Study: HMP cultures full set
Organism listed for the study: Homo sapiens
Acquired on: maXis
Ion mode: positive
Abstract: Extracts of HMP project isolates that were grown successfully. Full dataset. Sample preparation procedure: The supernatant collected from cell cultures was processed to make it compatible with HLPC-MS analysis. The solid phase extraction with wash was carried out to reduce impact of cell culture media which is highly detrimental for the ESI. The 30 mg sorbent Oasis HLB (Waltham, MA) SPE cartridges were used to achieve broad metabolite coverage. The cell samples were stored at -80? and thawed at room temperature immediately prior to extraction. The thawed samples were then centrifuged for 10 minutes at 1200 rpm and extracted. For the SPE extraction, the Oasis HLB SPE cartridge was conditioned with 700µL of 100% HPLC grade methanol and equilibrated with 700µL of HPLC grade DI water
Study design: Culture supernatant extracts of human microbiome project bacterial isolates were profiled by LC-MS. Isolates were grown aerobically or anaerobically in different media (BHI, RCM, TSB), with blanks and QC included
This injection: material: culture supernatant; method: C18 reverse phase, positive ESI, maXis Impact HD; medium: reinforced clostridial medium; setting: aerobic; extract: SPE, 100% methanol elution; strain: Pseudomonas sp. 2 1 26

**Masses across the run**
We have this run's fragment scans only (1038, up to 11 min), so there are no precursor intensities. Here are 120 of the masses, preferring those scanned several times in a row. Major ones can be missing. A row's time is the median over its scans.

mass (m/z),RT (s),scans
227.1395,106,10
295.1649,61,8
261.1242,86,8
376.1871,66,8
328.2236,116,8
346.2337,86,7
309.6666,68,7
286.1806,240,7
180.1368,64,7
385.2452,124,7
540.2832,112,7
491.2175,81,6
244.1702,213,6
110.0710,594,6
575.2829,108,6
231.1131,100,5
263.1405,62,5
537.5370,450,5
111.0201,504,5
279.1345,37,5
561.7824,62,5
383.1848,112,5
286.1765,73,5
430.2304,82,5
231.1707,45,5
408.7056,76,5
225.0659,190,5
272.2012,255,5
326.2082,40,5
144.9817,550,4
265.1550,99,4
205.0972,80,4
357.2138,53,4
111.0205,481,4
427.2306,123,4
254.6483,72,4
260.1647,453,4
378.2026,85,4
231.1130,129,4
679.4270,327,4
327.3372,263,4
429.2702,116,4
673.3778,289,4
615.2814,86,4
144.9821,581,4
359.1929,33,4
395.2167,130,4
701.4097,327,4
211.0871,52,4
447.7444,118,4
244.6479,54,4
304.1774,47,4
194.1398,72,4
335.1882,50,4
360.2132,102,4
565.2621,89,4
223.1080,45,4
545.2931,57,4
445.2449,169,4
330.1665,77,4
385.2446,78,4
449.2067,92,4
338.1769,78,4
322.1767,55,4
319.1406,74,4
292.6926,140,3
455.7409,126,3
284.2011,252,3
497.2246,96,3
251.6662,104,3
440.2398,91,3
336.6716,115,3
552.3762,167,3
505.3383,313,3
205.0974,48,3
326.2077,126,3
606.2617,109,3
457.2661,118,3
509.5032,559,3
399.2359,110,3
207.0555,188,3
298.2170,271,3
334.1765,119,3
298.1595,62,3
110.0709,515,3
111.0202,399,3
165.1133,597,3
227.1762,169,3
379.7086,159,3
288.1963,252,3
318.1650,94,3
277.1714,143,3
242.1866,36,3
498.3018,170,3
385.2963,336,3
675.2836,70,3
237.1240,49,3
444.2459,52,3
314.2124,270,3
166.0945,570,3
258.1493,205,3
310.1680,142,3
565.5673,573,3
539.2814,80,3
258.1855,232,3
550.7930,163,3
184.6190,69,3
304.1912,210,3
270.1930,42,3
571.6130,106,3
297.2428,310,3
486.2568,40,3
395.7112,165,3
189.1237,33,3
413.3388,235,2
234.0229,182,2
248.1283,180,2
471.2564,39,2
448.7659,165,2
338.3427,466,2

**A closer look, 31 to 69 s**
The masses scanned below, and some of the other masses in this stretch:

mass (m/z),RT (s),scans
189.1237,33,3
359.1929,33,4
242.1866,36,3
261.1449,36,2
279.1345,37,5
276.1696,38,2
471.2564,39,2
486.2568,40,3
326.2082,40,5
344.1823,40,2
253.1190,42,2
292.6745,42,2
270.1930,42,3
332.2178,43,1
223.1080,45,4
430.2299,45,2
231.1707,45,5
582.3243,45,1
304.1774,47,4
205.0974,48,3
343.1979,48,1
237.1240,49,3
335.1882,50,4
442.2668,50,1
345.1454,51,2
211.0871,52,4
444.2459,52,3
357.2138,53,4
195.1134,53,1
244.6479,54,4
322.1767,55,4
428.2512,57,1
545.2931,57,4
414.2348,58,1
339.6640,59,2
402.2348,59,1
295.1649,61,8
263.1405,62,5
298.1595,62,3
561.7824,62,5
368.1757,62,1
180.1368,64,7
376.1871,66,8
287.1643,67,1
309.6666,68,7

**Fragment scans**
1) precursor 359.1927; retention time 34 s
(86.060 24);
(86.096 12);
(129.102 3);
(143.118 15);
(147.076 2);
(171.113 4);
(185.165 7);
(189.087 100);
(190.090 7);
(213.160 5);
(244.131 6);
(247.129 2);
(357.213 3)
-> Ion C15H27N4O6+, likely [M+H]+ of C15H26N4O6; structure open. (p = 0.98).
Assigned peaks: 86.060 C4H8NO+; 86.096 C5H12N+; 143.118 C7H15N2O+; 171.113 C8H15N2O2+; 185.165 C10H21N2O+; 189.087 C7H13N2O4+; 213.160 C11H21N2O2+
Chance of each structure for C15H26N4O6 [M+H]+: CC(C)CC(NC(=O)CN)C(=O)N1CC(O)CC1C(=O)NCC(=O)O (in silico): 10%; CCC(C)C(NC(=O)CN)C(=O)N1CC(O)CC1C(=O)NCC(=O)O (in silico): 4%; other: 86%

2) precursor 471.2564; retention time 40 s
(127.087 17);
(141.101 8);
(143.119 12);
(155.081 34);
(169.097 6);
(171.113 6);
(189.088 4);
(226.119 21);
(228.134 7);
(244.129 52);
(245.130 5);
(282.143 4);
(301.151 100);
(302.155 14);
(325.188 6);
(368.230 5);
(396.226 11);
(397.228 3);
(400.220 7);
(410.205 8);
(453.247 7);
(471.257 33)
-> Ion C20H35N6O7+, likely [M+H]+ of C20H34N6O7; structure open. (p = 0.91).
Assigned peaks: 127.087 C6H11N2O+; 143.119 C7H15N2O+; 155.081 C7H11N2O2+; 169.097 C8H13N2O2+; 171.113 C8H15N2O2+; 189.088 C8H9N6+; 226.119 C10H16N3O3+; 228.134 C10H18N3O3+; 244.129 C10H18N3O4+; 301.151 C12H21N4O5+; 368.230 C17H30N5O4+; 471.257 precursor
Chance of each structure for C20H34N6O7 [M+H]+: CC(N)C(=O)NC(C(=O)NCC(=O)N1CCCC1C(=O)NC(C)C(=O)NCC(=O)O)C(C)C (in silico): 11%; other: 89%

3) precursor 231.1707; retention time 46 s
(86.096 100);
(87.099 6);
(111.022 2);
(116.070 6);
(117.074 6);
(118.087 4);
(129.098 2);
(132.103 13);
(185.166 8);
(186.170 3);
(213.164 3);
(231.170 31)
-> Ion C11H23N2O3+, likely [M+H]+ of C11H22N2O3; structure open. A better scan would help confirm this. (p = 0.93).
Assigned peaks: 86.096 C5H12N+; 116.070 C5H10NO2+; 132.103 C6H14NO2+ (loss of C5H9NO); 231.170 precursor
Chance of each structure for C11H22N2O3 [M+H]+: Valylleucine, CC(C)CC(NC(=O)C(N)C(C)C)C(=O)O: 7%; ValylIsoleucine, CCC(C)C(NC(=O)C(N)C(C)C)C(=O)O: 6%; Leucylvaline, CC(C)CC(N)C(=O)NC(C(=O)O)C(C)C: 5%; CCCCNCC(=O)NC(C(=O)O)C(C)C: 3%; 2-(5-aminopentanoylamino)-4-methylpentanoic acid, CC(C)CC(NC(=O)CCCCN)C(=O)O: 3%; other: 76%

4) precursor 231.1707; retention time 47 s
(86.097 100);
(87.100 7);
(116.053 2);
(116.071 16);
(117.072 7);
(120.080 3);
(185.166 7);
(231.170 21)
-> Ion C11H23N2O3+, likely [M+H]+ of C11H22N2O3; structure open. (p = 0.97).
Assigned peaks: 86.097 C5H12N+; 116.071 C5H10NO2+; 185.166 C10H21N2O+ (loss of CH2O2); 231.170 precursor

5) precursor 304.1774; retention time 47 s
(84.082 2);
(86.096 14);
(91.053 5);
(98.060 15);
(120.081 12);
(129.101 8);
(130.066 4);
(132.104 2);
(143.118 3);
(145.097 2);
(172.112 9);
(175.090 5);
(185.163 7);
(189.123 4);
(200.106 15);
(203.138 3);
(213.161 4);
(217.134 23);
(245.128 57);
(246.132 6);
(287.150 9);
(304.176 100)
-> Likely N=C(N)NCCCC1NC(=O)C(Cc2ccccc2)NC1=O or a close isomer (C15H21N5O2, [M+H]+). (p = 0.72). Likely class: Carboxylic acids and derivatives.
Assigned peaks: 86.096 C5H12N+; 98.060 C5H8NO+; 130.066 C9H8N+; 143.118 C7H15N2O+; 172.112 C12H14N+; 200.106 C13H14NO+; 217.134 C13H17N2O+ (loss of C2H5N3O); 245.128 C14H17N2O2+ (loss of CH5N3); 287.150 C15H19N4O2+ (loss of NH3); 304.176 precursor

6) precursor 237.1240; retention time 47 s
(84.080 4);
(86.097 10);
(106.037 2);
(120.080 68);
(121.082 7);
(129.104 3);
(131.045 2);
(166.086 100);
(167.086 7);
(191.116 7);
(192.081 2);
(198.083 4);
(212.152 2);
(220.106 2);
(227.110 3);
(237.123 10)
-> Ion C12H17N2O3+, likely [M+H]+ of C12H16N2O3; structure open. A better scan would help confirm this. (p = 0.93).
Assigned peaks: 86.097 C5H12N+; 166.086 C9H12NO2+ (loss of C3H5NO); 237.123 precursor
Chance of each structure for C12H16N2O3 [M+H]+: Ala-phe, CC(N)C(=O)NC(Cc1ccccc1)C(=O)O: 23%; beta-Ala-Phe, NCCC(=O)NC(Cc1ccccc1)C(=O)O: 5%; other: 72%

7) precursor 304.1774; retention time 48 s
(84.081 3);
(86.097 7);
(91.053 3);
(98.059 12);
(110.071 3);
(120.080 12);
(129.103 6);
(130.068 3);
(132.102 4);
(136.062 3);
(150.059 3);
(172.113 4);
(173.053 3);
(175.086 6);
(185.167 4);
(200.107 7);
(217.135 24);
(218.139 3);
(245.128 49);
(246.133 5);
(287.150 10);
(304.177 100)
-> Likely N=C(N)NCCCC1NC(=O)C(Cc2ccccc2)NC1=O or a close isomer (C15H21N5O2, [M+H]+). (p = 0.73).
Assigned peaks: 84.081 C5H10N+; 86.097 C5H12N+; 91.053 C7H7+; 98.059 C5H8NO+; 110.071 C5H8N3+; 129.103 C6H13N2O+; 132.102 C6H14NO2+; 136.062 C5H6N5+; 172.113 C12H14N+; 175.086 C10H11N2O+; 200.107 C13H14NO+; 245.128 C14H17N2O2+ (loss of CH5N3); 287.150 C15H19N4O2+ (loss of NH3); 304.177 precursor

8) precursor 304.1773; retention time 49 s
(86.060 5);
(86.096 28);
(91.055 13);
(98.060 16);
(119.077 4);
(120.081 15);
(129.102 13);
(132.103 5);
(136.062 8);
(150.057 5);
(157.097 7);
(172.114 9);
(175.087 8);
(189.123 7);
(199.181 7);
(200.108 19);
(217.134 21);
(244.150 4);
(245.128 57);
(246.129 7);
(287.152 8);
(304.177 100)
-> Tentatively N=C(N)NCCCC1NC(=O)C(Cc2ccccc2)NC1=O or a related isomer (C15H21N5O2, [M+H]+). A better scan would help confirm this. (p = 0.65).
Assigned peaks: 86.060 C4H8NO+; 86.096 C5H12N+; 91.055 C7H7+; 98.060 C5H8NO+; 129.102 C6H13N2O+; 132.103 C6H14NO2+; 136.062 C5H6N5+; 157.097 C7H13N2O2+; 175.087 C10H11N2O+; 217.134 C13H17N2O+ (loss of C2H5N3O); 245.128 C14H17N2O2+ (loss of CH5N3)

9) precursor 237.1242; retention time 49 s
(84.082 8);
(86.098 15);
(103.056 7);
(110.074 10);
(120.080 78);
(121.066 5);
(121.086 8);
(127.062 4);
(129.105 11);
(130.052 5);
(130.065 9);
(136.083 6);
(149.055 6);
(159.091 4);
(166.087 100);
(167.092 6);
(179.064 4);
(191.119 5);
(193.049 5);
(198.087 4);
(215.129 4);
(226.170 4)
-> Ion C12H17N2O3+, likely [M+H]+ of C12H16N2O3; structure open. (p = 0.91). Likely class: Carboxylic acids and derivatives. A better scan would help confirm this.
Assigned peaks: 84.082 C5H10N+; 121.066 C8H9O+; 130.065 C9H8N+; 159.091 C10H11N2+ (loss of C2H6O3); 166.087 C9H12NO2+ (loss of C3H5NO)
Chance of each structure for C12H16N2O3 [M+H]+: Ala-phe, CC(N)C(=O)NC(Cc1ccccc1)C(=O)O: 28%; other: 72%

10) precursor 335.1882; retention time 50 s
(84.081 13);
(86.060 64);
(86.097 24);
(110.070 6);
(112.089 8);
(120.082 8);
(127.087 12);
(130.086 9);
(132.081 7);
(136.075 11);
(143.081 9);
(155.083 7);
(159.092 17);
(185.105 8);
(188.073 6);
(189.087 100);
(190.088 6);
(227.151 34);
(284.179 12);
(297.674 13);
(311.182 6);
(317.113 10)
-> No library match. No formula scored well. By mass alone: 132.081 C9H10N+, 130.086 C6H12NO2+, 127.087 C6H11N2O+, 86.097 C5H12N+, 86.060 C4H8NO+, 84.081 C5H10N+. Possible markers: 86.097 (leucine or isoleucine immonium).

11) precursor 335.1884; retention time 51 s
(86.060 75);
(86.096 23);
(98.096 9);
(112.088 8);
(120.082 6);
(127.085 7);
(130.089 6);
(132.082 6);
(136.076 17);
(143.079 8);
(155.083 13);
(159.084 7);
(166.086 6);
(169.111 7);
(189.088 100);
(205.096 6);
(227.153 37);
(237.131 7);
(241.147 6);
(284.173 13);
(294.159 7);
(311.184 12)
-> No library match. No formula scored well. By mass alone: 98.096 C6H12N+, 86.060 C4H8NO+.

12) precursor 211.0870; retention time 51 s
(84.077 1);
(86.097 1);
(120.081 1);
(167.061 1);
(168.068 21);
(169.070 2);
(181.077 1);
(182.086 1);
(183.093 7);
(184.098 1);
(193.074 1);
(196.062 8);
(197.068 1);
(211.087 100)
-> Best ion formula, uncertain: C13H11N2O+. Another ion of the same compound would help confirm this. (p = 0.80).
Assigned peaks: 168.068 C11H8N2+•; 211.087 precursor

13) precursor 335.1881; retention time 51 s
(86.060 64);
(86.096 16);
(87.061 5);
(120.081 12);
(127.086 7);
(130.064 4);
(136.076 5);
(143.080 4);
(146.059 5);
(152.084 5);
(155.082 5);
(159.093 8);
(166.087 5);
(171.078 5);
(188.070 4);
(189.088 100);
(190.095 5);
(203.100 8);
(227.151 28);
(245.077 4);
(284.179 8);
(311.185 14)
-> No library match. No formula scored well. By mass alone: 127.086 C6H11N2O+, 86.096 C5H12N+, 86.060 C4H8NO+. Possible markers: 86.096 (leucine or isoleucine immonium).

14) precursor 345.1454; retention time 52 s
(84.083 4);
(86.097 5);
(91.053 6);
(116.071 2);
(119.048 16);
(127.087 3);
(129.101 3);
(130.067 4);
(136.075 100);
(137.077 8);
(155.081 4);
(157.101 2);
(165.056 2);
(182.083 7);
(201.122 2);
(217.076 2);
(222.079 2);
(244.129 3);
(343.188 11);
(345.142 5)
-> Tentatively Tyr-Tyr, NC(Cc1ccc(O)cc1)C(=O)NC(Cc1ccc(O)cc1)C(=O)O or a related isomer (C18H20N2O5, [M+H]+). (p = 0.65).
Assigned peaks: 86.097 C5H12N+; 119.048 C8H7O+; 136.075 C8H10NO+; 155.081 C7H11N2O2+; 345.142 precursor

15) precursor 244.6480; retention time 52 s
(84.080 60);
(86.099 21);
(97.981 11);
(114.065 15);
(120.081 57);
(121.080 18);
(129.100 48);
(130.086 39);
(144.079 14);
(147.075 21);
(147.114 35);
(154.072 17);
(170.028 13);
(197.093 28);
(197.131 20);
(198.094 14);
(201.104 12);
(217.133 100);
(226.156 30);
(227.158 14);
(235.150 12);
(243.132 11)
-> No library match. No formula scored well.

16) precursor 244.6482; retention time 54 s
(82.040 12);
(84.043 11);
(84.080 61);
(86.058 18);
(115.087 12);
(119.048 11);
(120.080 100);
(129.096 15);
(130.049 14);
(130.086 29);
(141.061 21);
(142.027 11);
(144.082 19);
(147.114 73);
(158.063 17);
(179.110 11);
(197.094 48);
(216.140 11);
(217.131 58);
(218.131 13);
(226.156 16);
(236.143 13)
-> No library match. No formula scored well.

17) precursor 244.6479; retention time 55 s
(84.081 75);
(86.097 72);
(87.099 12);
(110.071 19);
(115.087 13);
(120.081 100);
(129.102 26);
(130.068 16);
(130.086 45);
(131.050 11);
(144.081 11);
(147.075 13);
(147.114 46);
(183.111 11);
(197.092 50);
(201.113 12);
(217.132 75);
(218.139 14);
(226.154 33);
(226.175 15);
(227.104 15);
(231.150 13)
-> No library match. No formula scored well.

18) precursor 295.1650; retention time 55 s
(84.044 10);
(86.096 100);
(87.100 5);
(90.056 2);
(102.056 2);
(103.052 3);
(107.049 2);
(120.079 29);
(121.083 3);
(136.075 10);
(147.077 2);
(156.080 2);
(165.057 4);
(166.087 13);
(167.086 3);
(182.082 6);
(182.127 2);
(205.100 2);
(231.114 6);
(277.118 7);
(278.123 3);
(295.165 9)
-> Tentatively H-Leu-Tyr-OH, CC(C)CC(N)C(=O)NC(Cc1ccc(O)cc1)C(=O)O or a related isomer (C15H22N2O4, [M+H]+). (p = 0.54).
Assigned peaks: 84.044 C4H6NO+; 86.096 C5H12N+; 136.075 C8H10NO+; 166.087 C9H12NO2+; 295.165 precursor

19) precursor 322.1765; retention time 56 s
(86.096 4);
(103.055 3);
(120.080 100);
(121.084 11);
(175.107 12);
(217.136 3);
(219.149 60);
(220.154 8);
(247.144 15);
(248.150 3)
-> Likely Val-Phe-Gly, CC(C)C(N)C(=O)NC(Cc1ccccc1)C(=O)NCC(=O)O or a close isomer (C16H23N3O4, [M+H]+). (p = 0.76).
Assigned peaks: 175.107 C7H15N2O3+; 219.149 C13H19N2O+; 247.144 C14H19N2O2+ (loss of C2H5NO2)

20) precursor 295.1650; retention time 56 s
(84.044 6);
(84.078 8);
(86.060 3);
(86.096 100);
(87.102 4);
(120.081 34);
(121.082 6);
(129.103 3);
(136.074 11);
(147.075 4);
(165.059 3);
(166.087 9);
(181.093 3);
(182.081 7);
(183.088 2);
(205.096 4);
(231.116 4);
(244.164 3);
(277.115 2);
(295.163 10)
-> Ion C15H23N2O4+, likely [M+H]+ of C15H22N2O4; structure open. (p = 0.92). Likely class: Carboxylic acids and derivatives. A better scan would help confirm this.
Assigned peaks: 84.044 C4H6NO+; 86.096 C5H12N+; 182.081 C9H12NO3+; 295.163 precursor
Chance of each structure for C15H22N2O4 [M+H]+: Ile-Tyr, CCC(C)C(N)C(=O)NC(Cc1ccc(O)cc1)C(=O)O: 6%; H-Leu-Tyr-OH, CC(C)CC(N)C(=O)NC(Cc1ccc(O)cc1)C(=O)O: 4%; other: 90%

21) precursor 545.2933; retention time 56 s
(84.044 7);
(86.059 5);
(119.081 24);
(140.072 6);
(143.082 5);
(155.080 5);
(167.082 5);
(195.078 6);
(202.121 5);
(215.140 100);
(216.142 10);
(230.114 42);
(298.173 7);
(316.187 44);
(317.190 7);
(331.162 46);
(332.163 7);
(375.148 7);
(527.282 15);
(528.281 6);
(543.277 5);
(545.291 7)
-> Ion C23H41N6O9+, likely [M+H]+ of C23H40N6O9; structure open. (p = 0.81).
Assigned peaks: 84.044 C4H6NO+; 119.081 C4H11N2O2+; 143.082 C6H11N2O2+; 167.082 C8H11N2O2+; 215.140 C10H19N2O3+; 316.187 C14H26N3O5+; 331.162 C15H25NO7+•; 527.282 C23H39N6O8+ (loss of H2O); 545.291 precursor
Chance of each structure for C23H40N6O9 [M+H]+: CC(C)C(NC(=O)C1CCCN1C(=O)C(NC(=O)C(CCC(N)=O)NC(=O)C(N)C(C)O)C(C)O)C(=O)O (in silico): 12%; other: 88%

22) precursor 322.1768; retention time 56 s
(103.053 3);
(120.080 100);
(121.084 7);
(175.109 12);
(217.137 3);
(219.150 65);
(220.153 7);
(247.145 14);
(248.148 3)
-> Likely Val-Phe-Gly, CC(C)C(N)C(=O)NC(Cc1ccccc1)C(=O)NCC(=O)O or a close isomer (C16H23N3O4, [M+H]+). (p = 0.76).
Assigned peaks: 175.109 C7H15N2O3+; 219.150 C13H19N2O+; 247.145 C14H19N2O2+ (loss of C2H5NO2)

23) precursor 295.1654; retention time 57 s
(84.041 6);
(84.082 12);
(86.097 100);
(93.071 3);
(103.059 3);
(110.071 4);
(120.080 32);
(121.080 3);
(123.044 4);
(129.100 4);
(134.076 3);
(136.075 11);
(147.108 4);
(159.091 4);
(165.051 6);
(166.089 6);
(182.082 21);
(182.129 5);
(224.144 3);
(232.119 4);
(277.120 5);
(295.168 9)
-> Ion C15H23N2O4+, likely [M+H]+ of C15H22N2O4; structure open. A better scan would help confirm this. (p = 0.91).
Assigned peaks: 86.097 C5H12N+; 136.075 C8H10NO+; 295.168 precursor
Chance of each structure for C15H22N2O4 [M+H]+: H-Leu-Tyr-OH, CC(C)CC(N)C(=O)NC(Cc1ccc(O)cc1)C(=O)O: 29%; Ile-Tyr, CCC(C)C(N)C(=O)NC(Cc1ccc(O)cc1)C(=O)O: 9%; other: 62%

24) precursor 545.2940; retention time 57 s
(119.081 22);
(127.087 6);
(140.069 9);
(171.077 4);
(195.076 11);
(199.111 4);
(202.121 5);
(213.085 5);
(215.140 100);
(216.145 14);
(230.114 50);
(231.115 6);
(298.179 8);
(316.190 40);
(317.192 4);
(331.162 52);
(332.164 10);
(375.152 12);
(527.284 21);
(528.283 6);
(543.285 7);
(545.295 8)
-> Ion C23H41N6O9+, likely [M+H]+ of C23H40N6O9; structure open. (p = 0.82).
Assigned peaks: 119.081 C4H11N2O2+; 127.087 C6H11N2O+; 171.077 C7H11N2O3+; 195.076 C9H11N2O3+; 199.111 C14H15O+; 215.140 C10H19N2O3+; 230.114 C9H16N3O4+; 298.179 C19H24NO2+; 331.162 C15H25NO7+•; 375.152 C16H25NO9+•; 527.284 C23H39N6O8+ (loss of H2O); 545.295 precursor
Chance of each structure for C23H40N6O9 [M+H]+: CC(C)C(NC(=O)C1CCCN1C(=O)C(NC(=O)C(CCC(N)=O)NC(=O)C(N)C(C)O)C(C)O)C(=O)O (in silico): 12%; other: 88%

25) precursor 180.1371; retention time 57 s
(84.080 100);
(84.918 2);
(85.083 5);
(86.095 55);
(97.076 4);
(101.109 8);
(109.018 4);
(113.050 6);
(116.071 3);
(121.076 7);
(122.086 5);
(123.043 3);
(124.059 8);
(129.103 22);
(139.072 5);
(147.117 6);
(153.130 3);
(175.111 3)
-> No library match. No formula scored well. By mass alone: 147.117 C11H15+, 121.076 C7H9N2+, 84.080 C5H10N+. Possible markers: 84.080 (lysine or pipecolate immonium).

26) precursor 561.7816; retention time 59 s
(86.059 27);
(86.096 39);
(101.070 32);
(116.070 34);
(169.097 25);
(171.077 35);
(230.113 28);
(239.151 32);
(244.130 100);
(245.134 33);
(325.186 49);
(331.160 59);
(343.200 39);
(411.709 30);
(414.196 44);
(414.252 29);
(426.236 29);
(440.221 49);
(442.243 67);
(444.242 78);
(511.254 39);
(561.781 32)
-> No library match. No formula scored well. By mass alone: 171.077 C7H11N2O3+, 169.097 C8H13N2O2+.

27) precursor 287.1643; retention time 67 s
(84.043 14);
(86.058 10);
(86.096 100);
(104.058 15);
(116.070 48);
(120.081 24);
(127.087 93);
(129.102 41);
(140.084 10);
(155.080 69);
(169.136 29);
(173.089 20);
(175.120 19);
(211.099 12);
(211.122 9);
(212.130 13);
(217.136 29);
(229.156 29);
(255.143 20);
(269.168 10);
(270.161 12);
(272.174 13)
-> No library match. No formula scored well. By mass alone: 129.102 C6H13N2O+, 127.087 C6H11N2O+, 86.096 C5H12N+. Possible markers: 86.096 (leucine or isoleucine immonium).

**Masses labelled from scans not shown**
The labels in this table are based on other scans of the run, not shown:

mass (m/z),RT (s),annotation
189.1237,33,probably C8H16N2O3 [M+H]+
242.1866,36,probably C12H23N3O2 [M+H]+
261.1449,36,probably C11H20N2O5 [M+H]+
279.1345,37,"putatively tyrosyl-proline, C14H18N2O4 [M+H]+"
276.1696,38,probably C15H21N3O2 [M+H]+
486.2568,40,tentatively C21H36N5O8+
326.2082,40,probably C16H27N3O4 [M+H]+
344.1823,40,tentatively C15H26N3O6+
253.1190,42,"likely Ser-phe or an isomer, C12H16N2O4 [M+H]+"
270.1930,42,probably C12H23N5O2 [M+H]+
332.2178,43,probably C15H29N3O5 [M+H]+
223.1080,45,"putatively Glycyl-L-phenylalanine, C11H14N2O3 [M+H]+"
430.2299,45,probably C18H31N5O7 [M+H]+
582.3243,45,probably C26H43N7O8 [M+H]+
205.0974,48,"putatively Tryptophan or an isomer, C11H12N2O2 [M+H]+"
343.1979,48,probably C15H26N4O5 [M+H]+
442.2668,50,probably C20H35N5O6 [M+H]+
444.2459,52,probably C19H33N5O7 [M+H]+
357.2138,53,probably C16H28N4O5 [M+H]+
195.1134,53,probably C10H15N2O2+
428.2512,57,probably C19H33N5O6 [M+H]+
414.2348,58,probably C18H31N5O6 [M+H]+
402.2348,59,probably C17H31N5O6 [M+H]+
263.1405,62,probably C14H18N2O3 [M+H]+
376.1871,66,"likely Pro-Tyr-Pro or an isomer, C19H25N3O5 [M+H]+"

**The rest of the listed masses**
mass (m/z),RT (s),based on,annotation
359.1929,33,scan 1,probably C15H26N4O6 [M+H]+
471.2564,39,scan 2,probably C20H34N6O7 [M+H]+
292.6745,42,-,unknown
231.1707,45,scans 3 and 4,probably C11H22N2O3 [M+H]+
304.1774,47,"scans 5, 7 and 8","likely N=C(N)NCCCC1NC(=O)C(Cc2ccccc2)NC1=O or an isomer, C15H21N5O2 [M+H]+"
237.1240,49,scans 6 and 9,probably C12H16N2O3 [M+H]+
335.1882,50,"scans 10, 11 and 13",unknown
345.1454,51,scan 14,"tentatively Tyr-Tyr or an isomer, C18H20N2O5 [M+H]+"
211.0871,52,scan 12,tentatively C13H11N2O+
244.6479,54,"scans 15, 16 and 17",unknown
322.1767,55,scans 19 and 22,"likely Val-Phe-Gly or an isomer, C16H23N3O4 [M+H]+"
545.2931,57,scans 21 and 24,probably C23H40N6O9 [M+H]+
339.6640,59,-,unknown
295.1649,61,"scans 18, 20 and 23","tentatively H-Leu-Tyr-OH or an isomer, C15H22N2O4 [M+H]+"
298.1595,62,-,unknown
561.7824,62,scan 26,unknown
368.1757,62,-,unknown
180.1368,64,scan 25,unknown
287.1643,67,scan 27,unknown
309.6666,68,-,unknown